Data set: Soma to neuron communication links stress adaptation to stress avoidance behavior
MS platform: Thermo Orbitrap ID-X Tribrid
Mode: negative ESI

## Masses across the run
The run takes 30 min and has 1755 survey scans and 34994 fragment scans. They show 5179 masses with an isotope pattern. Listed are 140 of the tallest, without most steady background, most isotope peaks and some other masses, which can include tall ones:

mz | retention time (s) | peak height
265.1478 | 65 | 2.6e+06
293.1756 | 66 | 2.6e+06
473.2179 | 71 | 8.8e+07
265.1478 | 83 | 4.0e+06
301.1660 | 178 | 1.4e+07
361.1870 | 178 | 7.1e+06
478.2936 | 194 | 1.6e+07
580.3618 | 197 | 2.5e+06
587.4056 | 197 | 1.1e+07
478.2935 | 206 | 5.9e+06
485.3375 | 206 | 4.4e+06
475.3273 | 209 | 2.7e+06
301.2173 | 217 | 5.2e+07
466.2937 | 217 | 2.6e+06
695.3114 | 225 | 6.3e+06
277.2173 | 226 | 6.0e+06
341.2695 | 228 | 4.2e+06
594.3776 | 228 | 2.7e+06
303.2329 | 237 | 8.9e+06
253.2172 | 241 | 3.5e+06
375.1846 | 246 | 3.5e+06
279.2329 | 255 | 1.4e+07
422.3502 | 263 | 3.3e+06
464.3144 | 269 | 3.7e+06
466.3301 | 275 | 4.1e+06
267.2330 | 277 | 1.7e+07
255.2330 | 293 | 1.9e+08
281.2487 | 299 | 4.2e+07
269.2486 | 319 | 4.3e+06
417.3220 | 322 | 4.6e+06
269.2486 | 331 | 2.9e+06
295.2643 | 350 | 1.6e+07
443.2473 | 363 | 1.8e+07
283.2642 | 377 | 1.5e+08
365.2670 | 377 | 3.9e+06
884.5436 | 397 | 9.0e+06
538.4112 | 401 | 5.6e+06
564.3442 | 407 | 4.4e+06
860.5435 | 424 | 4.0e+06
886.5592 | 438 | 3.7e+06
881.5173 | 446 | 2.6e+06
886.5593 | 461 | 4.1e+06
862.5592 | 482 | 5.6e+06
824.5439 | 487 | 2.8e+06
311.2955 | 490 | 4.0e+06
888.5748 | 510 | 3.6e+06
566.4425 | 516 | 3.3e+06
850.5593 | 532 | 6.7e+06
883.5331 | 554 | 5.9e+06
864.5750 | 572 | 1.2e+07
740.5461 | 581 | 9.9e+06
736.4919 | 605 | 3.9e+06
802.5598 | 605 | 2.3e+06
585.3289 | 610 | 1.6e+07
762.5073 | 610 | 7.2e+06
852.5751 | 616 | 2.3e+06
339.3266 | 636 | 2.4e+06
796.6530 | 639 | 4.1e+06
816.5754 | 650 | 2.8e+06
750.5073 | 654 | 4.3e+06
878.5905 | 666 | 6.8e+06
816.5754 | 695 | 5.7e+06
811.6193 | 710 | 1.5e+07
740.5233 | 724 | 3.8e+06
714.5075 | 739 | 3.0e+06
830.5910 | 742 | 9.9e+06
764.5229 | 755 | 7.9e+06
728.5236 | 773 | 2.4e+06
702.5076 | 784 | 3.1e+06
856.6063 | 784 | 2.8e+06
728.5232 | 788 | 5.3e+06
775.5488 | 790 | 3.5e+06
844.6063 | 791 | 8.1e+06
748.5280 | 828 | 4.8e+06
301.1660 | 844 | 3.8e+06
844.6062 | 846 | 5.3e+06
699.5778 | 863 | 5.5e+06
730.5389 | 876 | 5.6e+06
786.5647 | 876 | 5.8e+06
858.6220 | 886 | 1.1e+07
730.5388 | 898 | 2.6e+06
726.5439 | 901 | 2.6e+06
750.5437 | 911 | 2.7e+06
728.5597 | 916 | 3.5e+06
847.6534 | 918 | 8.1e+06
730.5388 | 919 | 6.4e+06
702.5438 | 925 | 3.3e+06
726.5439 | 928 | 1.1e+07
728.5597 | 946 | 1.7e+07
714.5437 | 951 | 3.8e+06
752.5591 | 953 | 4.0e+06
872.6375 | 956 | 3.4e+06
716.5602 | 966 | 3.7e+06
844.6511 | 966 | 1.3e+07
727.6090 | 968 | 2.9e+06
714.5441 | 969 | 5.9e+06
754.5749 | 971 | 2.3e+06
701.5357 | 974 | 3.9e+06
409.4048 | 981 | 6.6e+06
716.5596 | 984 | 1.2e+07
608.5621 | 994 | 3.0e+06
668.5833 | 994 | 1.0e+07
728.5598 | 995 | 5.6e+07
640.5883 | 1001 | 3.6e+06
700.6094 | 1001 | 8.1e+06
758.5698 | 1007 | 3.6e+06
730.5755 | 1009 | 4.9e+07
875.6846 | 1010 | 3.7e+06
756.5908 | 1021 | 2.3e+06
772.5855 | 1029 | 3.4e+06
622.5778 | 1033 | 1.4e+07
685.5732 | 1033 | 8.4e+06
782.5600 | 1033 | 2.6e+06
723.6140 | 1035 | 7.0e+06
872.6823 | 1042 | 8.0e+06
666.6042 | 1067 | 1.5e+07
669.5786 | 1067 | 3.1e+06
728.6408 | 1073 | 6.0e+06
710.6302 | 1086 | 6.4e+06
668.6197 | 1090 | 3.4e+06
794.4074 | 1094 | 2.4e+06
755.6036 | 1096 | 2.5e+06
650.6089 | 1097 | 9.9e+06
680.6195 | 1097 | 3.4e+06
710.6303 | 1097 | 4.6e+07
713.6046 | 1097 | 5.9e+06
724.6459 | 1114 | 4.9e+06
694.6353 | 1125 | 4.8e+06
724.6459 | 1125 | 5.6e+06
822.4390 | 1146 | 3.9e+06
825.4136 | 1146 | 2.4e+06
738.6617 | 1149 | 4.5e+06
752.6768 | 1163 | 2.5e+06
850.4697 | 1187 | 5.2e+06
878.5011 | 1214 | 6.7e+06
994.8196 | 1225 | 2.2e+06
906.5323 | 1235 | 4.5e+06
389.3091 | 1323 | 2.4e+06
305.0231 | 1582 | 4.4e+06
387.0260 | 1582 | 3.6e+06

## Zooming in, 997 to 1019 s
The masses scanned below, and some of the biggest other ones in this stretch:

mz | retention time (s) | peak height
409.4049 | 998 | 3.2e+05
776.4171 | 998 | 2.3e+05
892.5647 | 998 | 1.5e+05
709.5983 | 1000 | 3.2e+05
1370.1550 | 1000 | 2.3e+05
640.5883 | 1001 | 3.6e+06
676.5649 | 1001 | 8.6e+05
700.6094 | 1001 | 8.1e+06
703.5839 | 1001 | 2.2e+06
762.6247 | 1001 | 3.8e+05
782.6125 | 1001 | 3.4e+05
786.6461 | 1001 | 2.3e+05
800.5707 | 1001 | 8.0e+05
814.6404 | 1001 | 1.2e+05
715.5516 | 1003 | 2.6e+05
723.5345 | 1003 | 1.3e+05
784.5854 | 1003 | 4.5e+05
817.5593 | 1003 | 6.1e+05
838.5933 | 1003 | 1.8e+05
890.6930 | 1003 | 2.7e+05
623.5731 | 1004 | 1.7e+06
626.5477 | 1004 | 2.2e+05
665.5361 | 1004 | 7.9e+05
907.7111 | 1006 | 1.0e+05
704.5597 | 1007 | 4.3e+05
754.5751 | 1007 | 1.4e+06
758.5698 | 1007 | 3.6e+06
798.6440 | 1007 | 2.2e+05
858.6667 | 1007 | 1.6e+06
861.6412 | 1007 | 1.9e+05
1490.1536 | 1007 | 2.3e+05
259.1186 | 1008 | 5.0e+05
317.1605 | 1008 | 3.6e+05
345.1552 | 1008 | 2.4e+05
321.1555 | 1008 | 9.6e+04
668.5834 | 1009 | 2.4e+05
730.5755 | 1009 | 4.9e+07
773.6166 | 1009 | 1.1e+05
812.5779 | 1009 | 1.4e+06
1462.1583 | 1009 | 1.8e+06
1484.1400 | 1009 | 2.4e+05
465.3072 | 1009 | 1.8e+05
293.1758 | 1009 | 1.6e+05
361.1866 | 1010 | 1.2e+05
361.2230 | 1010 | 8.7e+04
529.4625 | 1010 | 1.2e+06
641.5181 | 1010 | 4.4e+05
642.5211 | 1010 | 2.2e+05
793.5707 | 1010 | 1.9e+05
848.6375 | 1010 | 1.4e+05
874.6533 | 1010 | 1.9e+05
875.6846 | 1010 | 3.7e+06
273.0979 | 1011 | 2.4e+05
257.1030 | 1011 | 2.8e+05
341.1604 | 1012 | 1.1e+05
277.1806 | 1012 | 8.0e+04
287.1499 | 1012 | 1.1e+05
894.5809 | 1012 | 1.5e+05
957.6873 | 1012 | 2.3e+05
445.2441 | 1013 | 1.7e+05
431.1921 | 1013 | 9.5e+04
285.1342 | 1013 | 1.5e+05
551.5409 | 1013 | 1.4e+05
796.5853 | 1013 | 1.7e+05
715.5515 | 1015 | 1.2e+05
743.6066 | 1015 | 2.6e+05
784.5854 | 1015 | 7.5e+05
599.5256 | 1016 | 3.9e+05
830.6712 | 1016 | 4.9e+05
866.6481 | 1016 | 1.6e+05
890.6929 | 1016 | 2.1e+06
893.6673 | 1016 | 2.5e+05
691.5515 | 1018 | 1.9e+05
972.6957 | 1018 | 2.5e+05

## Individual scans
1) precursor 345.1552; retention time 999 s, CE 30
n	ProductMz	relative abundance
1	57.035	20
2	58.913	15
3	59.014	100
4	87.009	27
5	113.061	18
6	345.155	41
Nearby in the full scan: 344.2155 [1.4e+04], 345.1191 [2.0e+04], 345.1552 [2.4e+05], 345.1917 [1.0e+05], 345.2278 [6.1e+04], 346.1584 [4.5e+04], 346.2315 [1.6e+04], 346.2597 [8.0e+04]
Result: Composition C16H25O8-; not identified further. Estimated probability 0.97.
Peaks:
345.155: C16H25O8- precursor
113.061: C6H9O2-
87.009: C3H3O3-
59.014: C2H3O2-
57.035: C3H5O-

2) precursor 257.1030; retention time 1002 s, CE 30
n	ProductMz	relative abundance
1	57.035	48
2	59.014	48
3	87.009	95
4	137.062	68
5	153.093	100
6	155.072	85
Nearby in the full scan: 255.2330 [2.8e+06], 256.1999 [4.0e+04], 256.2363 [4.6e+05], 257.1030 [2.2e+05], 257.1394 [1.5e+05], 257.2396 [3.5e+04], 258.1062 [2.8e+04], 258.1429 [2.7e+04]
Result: Composition C12H17O6-; not identified further. Estimated probability 0.99.
Peaks:
155.072: C8H11O3-
153.093: C9H13O2-
87.009: C3H3O3-
59.014: C2H3O2-
57.035: C3H5O-

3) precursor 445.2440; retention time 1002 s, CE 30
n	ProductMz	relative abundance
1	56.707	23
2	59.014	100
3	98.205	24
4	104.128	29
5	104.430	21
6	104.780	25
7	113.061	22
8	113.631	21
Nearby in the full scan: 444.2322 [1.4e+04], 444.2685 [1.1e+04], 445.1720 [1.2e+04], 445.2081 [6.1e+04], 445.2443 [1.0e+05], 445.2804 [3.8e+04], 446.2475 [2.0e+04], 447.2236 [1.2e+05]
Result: Ion formula probably C22H37O9-. Some main peaks are unassigned, so the spectrum may be mixed. The spectrum may be mixed.

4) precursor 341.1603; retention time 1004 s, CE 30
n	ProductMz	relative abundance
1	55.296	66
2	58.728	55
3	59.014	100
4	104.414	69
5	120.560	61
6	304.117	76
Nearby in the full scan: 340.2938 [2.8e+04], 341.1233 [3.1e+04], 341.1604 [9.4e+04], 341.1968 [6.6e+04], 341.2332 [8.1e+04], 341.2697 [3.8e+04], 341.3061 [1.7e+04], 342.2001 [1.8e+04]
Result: Composition C17H25O7-; not identified further. A better scan would help confirm this. Some main peaks are unassigned, so the spectrum may be mixed. The spectrum may be mixed.

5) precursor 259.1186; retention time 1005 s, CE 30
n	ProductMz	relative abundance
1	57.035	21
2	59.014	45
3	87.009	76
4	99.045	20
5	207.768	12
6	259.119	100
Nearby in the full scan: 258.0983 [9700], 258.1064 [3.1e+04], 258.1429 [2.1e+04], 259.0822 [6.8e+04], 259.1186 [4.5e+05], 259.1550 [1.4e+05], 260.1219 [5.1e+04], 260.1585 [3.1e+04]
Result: Composition C12H19O6-; not identified further. Estimated probability 0.99.
Peaks:
259.119: C12H19O6- precursor
99.045: C5H7O2-
87.009: C3H3O3-
59.014: C2H3O2-
57.035: C3H5O-

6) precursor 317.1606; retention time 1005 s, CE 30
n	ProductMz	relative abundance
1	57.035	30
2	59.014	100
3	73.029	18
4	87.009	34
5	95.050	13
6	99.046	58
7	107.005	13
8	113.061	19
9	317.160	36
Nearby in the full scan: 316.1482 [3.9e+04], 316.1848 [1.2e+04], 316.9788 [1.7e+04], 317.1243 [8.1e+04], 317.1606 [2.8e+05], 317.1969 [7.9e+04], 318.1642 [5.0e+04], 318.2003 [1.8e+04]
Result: Composition C15H25O7-; not identified further. Estimated probability 0.92.
Peaks:
317.160: C15H25O7- precursor
113.061: C6H9O2-
99.046: C5H7O2-
95.050: C6H7O-
87.009: C3H3O3-
73.029: C3H5O2-
59.014: C2H3O2-
57.035: C3H5O-

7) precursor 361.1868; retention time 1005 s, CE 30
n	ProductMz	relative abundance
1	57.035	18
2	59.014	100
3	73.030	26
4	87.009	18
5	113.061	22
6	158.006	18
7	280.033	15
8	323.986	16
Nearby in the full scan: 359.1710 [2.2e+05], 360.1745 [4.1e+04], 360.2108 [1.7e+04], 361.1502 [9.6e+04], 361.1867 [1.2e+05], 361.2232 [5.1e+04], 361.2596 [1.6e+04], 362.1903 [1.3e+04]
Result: Composition C17H29O8-; not identified further. Estimated probability 0.99.
Peaks:
113.061: C6H9O2-
87.009: C3H3O3-
73.030: C3H5O2-
59.014: C2H3O2-
57.035: C3H5O-

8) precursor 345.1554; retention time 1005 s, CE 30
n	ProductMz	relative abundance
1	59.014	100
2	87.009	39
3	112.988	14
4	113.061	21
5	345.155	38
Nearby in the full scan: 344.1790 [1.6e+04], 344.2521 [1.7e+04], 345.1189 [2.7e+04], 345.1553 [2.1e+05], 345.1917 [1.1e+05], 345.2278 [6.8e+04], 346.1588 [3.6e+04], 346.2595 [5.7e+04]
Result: Composition C16H25O8-; not identified further. Estimated probability 0.97.
Peaks:
345.155: C16H25O8- precursor
113.061: C6H9O2-
112.988: C4HO4-
87.009: C3H3O3-
59.014: C2H3O2-

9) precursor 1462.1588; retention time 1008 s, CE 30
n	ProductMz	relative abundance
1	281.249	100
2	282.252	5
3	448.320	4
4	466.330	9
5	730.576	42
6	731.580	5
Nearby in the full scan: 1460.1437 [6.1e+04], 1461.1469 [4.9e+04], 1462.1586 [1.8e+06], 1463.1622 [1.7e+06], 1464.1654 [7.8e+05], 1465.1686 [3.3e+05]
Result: Composition C82H163N2O14P2-; not identified further. Estimated probability 0.97. Class: Glycerophospholipids. Another ion of the same compound would help confirm this.
Peaks:
466.330: C23H49NO6P-
281.249: C18H33O2-

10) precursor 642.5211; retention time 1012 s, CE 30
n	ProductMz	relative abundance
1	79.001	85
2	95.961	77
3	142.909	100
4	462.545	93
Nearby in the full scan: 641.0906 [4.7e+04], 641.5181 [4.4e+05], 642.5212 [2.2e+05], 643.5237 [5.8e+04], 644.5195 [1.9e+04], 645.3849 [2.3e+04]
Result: Reads as inorganic or metal-containing ion. Estimated probability 0.65.

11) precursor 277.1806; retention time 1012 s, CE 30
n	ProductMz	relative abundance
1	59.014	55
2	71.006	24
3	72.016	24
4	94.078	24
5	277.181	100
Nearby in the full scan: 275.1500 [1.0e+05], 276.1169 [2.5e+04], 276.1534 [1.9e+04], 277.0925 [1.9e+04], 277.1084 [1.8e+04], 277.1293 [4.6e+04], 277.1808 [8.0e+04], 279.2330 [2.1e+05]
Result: Composition C17H25O3-; not identified further. Estimated probability 0.98.
Peaks:
277.181: C17H25O3- precursor
59.014: C2H3O2-

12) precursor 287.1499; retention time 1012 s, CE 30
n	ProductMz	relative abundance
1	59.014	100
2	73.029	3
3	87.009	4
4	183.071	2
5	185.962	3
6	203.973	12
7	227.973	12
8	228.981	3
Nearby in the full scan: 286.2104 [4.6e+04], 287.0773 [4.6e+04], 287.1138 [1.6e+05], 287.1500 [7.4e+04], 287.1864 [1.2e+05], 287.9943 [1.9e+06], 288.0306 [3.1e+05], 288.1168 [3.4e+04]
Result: Ion formula probably C14H23O6-. Estimated probability 0.57. The spectrum may be mixed.
Peaks:
59.014: C2H3O2-

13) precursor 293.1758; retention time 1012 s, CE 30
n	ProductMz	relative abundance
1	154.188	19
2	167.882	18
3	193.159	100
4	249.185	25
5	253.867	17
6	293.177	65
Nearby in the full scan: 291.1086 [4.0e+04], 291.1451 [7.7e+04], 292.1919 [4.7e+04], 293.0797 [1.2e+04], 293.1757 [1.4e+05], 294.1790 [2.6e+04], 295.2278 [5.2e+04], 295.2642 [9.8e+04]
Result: Ion C17H25O4-, likely [M-H]- of C17H26O4; structure open. Estimated probability 0.87.
Peaks:
293.177: C17H25O4- precursor
193.159: C13H21O-

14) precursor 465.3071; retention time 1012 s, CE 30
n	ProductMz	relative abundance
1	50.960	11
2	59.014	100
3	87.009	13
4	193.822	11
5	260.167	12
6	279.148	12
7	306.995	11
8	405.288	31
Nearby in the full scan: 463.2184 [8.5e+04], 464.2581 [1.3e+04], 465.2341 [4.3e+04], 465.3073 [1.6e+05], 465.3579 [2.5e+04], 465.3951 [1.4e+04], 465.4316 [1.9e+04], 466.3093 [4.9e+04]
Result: No confident formula. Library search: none.

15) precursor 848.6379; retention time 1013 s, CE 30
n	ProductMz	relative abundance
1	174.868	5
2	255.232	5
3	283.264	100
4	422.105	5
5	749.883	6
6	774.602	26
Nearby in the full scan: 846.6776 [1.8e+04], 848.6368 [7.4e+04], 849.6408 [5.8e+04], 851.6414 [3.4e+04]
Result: Lipid: PC 18:0_18:0 (C44H88NO8P, [M+CH3COO]-).
Peaks:
774.602: C43H85NO8P-
283.264: C18H35O2-

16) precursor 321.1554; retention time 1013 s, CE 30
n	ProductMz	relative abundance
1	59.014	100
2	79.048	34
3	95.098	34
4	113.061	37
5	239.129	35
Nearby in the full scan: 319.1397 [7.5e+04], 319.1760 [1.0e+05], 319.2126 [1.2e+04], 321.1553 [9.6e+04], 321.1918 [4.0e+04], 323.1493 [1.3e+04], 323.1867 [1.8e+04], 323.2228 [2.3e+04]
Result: Ion formula probably C14H25O8-. Estimated probability 0.85.
Peaks:
239.129: C13H19O4-
113.061: C6H9O2-
59.014: C2H3O2-

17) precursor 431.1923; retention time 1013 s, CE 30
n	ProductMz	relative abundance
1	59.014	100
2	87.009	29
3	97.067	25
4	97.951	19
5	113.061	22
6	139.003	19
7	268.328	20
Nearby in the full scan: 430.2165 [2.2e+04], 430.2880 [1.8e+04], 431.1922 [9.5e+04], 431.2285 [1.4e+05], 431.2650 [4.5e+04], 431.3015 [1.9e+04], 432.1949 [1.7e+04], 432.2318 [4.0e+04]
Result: Ion formula probably C20H31O10-. Estimated probability 0.83. The spectrum may be mixed.
Peaks:
113.061: C6H9O2-
97.067: C6H9O-
87.009: C3H3O3-
59.014: C2H3O2-

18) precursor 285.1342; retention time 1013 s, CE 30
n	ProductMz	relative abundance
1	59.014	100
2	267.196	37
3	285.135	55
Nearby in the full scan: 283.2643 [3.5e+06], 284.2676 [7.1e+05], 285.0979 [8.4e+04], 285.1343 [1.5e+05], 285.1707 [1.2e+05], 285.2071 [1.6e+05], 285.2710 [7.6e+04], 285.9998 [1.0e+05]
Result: Composition C14H21O6-; not identified further. A better scan would help confirm this. Estimated probability 0.92. The spectrum may be mixed.
Peaks:
285.135: C14H21O6- precursor
59.014: C2H3O2-

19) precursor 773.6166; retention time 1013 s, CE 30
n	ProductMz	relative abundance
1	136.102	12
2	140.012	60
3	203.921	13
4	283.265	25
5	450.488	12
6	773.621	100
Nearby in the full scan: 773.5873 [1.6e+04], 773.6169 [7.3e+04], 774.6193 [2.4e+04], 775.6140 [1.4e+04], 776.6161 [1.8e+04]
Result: Ion C43H86N2O7P-, likely [M-H]- of C43H87N2O7P; structure open. A better scan would help confirm this. Estimated probability 0.85.
Peaks:
773.621: C43H86N2O7P- precursor
283.265: C18H35O2-
140.012: C2H7NO4P-

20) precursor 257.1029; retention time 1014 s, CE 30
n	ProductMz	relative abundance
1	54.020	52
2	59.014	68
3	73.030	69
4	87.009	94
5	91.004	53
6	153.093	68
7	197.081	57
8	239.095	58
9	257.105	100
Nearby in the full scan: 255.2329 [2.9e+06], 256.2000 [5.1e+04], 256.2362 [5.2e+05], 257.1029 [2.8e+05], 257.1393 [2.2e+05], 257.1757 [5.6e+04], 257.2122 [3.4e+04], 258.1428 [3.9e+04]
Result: Composition C12H17O6-; not identified further. Estimated probability 0.91.
Peaks:
257.105: C12H17O6- precursor
91.004: C2H3O4-
87.009: C3H3O3-
73.030: C3H5O2-
59.014: C2H3O2-

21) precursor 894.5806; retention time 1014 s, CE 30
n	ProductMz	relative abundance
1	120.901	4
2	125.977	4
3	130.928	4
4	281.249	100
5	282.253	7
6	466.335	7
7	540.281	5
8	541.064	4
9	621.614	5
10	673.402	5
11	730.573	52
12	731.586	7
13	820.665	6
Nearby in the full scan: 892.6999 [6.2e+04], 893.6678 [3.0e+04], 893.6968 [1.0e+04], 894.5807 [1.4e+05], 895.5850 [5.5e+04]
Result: A weak lead: PE O-40:4, C45H84NO7P, [M+CF3COO]-. Another ion of the same compound would help confirm this. Estimated probability 0.62.
Peaks:
621.614: C42H79F2-
281.249: C18H33O2-

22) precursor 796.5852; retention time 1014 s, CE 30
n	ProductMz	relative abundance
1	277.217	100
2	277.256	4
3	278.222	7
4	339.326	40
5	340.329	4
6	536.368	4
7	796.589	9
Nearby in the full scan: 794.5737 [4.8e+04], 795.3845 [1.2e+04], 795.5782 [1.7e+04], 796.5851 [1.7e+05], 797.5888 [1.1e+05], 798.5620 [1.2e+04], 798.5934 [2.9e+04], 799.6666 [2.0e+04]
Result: Ion C45H83NO8P-, likely [M-H]- of C45H84NO8P; structure open. Estimated probability 0.99. Class: Glycerophospholipids.
Peaks:
796.589: C45H83NO8P- precursor
339.326: C22H43O2-
277.217: C18H29O2-

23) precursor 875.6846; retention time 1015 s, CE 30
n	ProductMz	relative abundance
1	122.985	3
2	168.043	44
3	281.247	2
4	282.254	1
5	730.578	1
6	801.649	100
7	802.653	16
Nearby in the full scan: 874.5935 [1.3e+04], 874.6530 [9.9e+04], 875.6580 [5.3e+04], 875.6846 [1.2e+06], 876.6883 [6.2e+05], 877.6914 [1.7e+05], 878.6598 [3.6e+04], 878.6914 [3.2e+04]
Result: Likely the lipid SM 41:1;O3 (C46H93N2O7P, [M+CH3COO]-). Estimated probability 0.86.
Peaks:
801.649: C45H90N2O7P-
168.043: C4H11NO4P-

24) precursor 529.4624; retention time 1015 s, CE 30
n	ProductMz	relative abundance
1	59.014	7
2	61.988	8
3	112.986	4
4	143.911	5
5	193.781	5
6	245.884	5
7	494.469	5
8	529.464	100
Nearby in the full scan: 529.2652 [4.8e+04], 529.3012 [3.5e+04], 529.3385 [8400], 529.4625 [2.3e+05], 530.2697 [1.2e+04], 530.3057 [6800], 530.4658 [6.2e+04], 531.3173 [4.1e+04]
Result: Ion formula probably C35H61O3-. A better scan would help confirm this.

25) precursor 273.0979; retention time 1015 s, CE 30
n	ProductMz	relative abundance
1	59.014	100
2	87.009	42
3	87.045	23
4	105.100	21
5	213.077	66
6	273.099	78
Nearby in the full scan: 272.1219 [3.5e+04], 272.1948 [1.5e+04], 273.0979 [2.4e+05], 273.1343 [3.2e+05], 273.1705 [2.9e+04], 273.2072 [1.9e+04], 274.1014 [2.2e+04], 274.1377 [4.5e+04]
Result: Composition C12H17O7-; not identified further. Estimated probability 0.96.
Peaks:
273.099: C12H17O7- precursor
213.077: C10H13O5-
87.045: C4H7O2-
87.009: C3H3O3-
59.014: C2H3O2-

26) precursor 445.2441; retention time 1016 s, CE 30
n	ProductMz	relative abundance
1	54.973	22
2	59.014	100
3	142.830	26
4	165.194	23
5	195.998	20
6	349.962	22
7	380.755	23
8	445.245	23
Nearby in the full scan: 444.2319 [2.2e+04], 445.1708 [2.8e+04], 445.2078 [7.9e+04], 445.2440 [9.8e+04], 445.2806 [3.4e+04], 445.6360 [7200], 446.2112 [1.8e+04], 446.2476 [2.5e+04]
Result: Composition C22H37O9-; not identified further. A better scan would help confirm this. Some main peaks are unassigned, so the spectrum may be mixed. The spectrum may be mixed.

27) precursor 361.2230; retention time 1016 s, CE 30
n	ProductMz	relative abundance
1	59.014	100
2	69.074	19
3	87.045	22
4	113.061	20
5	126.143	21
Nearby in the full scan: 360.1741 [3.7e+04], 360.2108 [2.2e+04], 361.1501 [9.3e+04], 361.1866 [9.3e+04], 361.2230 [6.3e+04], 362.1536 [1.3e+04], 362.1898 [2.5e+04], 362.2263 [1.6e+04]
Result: Composition C18H33O7-; not identified further. Estimated probability 0.92.
Peaks:
113.061: C6H9O2-
87.045: C4H7O2-
59.014: C2H3O2-

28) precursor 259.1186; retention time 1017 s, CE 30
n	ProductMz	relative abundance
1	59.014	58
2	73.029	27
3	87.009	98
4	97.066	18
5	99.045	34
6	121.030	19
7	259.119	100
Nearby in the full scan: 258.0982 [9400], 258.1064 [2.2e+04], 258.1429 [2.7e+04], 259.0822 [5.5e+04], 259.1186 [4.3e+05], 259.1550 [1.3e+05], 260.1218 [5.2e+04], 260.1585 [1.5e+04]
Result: Composition C12H19O6-; not identified further. Estimated probability 1.00.
Peaks:
259.119: C12H19O6- precursor
121.030: C7H5O2-
99.045: C5H7O2-
97.066: C6H9O-
87.009: C3H3O3-
73.029: C3H5O2-
59.014: C2H3O2-

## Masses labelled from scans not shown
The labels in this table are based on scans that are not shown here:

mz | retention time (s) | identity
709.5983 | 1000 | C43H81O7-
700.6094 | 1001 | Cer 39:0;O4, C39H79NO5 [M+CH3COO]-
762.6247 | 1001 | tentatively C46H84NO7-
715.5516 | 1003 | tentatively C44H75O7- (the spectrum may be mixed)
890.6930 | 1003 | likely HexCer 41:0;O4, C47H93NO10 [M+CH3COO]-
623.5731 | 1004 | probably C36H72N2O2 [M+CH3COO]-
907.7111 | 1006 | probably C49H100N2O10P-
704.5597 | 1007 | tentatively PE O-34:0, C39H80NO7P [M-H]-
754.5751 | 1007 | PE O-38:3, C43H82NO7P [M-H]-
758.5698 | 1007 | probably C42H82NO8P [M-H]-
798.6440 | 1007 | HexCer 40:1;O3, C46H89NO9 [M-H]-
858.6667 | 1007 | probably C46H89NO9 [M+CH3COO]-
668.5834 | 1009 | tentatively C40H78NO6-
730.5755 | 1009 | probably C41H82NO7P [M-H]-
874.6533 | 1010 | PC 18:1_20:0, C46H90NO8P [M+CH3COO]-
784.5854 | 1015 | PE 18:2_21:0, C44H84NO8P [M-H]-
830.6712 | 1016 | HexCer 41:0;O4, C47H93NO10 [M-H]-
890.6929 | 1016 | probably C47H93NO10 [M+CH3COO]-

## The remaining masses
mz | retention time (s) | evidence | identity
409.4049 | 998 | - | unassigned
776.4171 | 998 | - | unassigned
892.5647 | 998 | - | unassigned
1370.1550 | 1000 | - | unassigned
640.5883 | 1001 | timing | probably [M-H]- of the molecule that gives 700.6094 (Cer 39:0;O4)
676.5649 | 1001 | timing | probably [M+Cl]- of the molecule that gives 700.6094 (Cer 39:0;O4)
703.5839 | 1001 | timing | probably [M+NO3]- of the molecule that gives 700.6094 (Cer 39:0;O4)
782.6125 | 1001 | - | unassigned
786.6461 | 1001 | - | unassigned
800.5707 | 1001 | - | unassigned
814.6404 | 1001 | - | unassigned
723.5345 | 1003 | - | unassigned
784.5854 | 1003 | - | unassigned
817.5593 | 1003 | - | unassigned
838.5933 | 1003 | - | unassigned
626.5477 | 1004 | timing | probably [M+NO3]- of the molecule that gives 623.5731 (C36H72N2O2)
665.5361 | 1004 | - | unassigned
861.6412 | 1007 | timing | probably [M+NO3]- of the molecule that gives 798.6440 (HexCer 40:1;O3)
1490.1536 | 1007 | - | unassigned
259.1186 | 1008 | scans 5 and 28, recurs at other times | C12H19O6- (perhaps background, or a peak's tail)
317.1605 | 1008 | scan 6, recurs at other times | C15H25O7- (perhaps background, or a peak's tail)
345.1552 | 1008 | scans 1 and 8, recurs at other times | C16H25O8- (perhaps background, or a peak's tail)
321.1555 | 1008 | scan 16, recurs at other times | tentatively C14H25O8- (perhaps background, or a peak's tail)
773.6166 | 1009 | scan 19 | probably C43H87N2O7P [M-H]-
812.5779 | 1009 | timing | probably [M-H+CH3COONa]- of the molecule that gives 730.5755 (C41H82NO7P)
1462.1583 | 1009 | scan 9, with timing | probably [2M-H]- of the molecule that gives 730.5755 (C41H82NO7P)
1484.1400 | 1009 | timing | probably [2M+Na-2H]- of the molecule that gives 730.5755 (C41H82NO7P)
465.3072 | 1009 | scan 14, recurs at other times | unassigned (perhaps background, or a peak's tail)
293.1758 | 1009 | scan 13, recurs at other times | probably C17H26O4 [M-H]- (perhaps background, or a peak's tail)
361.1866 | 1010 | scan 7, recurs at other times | C17H29O8- (perhaps background, or a peak's tail)
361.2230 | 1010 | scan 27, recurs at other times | C18H33O7- (perhaps background, or a peak's tail)
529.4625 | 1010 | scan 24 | tentatively C35H61O3-
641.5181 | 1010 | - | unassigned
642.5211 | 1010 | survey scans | probably an isotope peak of 641.5181
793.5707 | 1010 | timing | probably [M+NO3]- of the molecule that gives 730.5755 (C41H82NO7P)
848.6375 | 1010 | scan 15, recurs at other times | PC 18:0_18:0, C44H88NO8P [M+CH3COO]- (perhaps background, or a peak's tail)
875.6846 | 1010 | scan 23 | likely SM 41:1;O3, C46H93N2O7P [M+CH3COO]-
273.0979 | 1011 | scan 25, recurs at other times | C12H17O7- (perhaps background, or a peak's tail)
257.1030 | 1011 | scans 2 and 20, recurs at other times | C12H17O6- (perhaps background, or a peak's tail)
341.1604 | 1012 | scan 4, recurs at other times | probably C17H25O7- (the spectrum may be mixed) (perhaps background, or a peak's tail)
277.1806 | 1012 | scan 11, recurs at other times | C17H25O3- (perhaps background, or a peak's tail)
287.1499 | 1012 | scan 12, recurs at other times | tentatively C14H23O6- (the spectrum may be mixed) (perhaps background, or a peak's tail)
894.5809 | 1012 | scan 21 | tentatively PE O-40:4, C45H84NO7P [M+CF3COO]-
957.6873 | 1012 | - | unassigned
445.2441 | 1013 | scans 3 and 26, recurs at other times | tentatively C22H37O9- (the spectrum may be mixed) (perhaps background, or a peak's tail)
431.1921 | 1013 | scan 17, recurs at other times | tentatively C20H31O10- (the spectrum may be mixed) (perhaps background, or a peak's tail)
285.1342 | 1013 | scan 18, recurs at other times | probably C14H21O6- (the spectrum may be mixed) (perhaps background, or a peak's tail)
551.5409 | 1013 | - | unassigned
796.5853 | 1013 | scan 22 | probably C45H84NO8P [M-H]-
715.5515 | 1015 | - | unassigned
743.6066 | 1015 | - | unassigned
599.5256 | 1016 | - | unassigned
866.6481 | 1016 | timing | probably [M+Cl]- of the molecule that gives 830.6712 (HexCer 41:0;O4)
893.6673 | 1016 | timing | probably [M+NO3]- of the molecule that gives 830.6712 (HexCer 41:0;O4)
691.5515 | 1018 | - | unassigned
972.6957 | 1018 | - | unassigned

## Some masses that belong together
- At 1001 s, 4 masses probably come from one molecule, Cer 39:0;O4 (C39H79NO5): 700.6094 [M+CH3COO]-, 640.5883 [M-H]-, 676.5649 [M+Cl]- and 703.5839 [M+NO3]-.
- At 1004 s, 2 masses probably come from one molecule, C36H72N2O2: 623.5731 [M+CH3COO]- and 626.5477 [M+NO3]-.
- At 1007 s, 2 masses probably come from one molecule, HexCer 40:1;O3 (C46H89NO9): 798.6440 [M-H]- and 861.6412 [M+NO3]-.
- At 1009 s, 5 masses probably come from one molecule, C41H82NO7P: 730.5755 [M-H]-, 793.5707 [M+NO3]-, 812.5779 [M-H+CH3COONa]-, 1462.1583 [2M-H]- and 1484.1400 [2M+Na-2H]-.
- At 1016 s, 3 masses probably come from one molecule, HexCer 41:0;O4 (C47H93NO10): 830.6712 [M-H]-, 866.6481 [M+Cl]- and 893.6673 [M+NO3]-.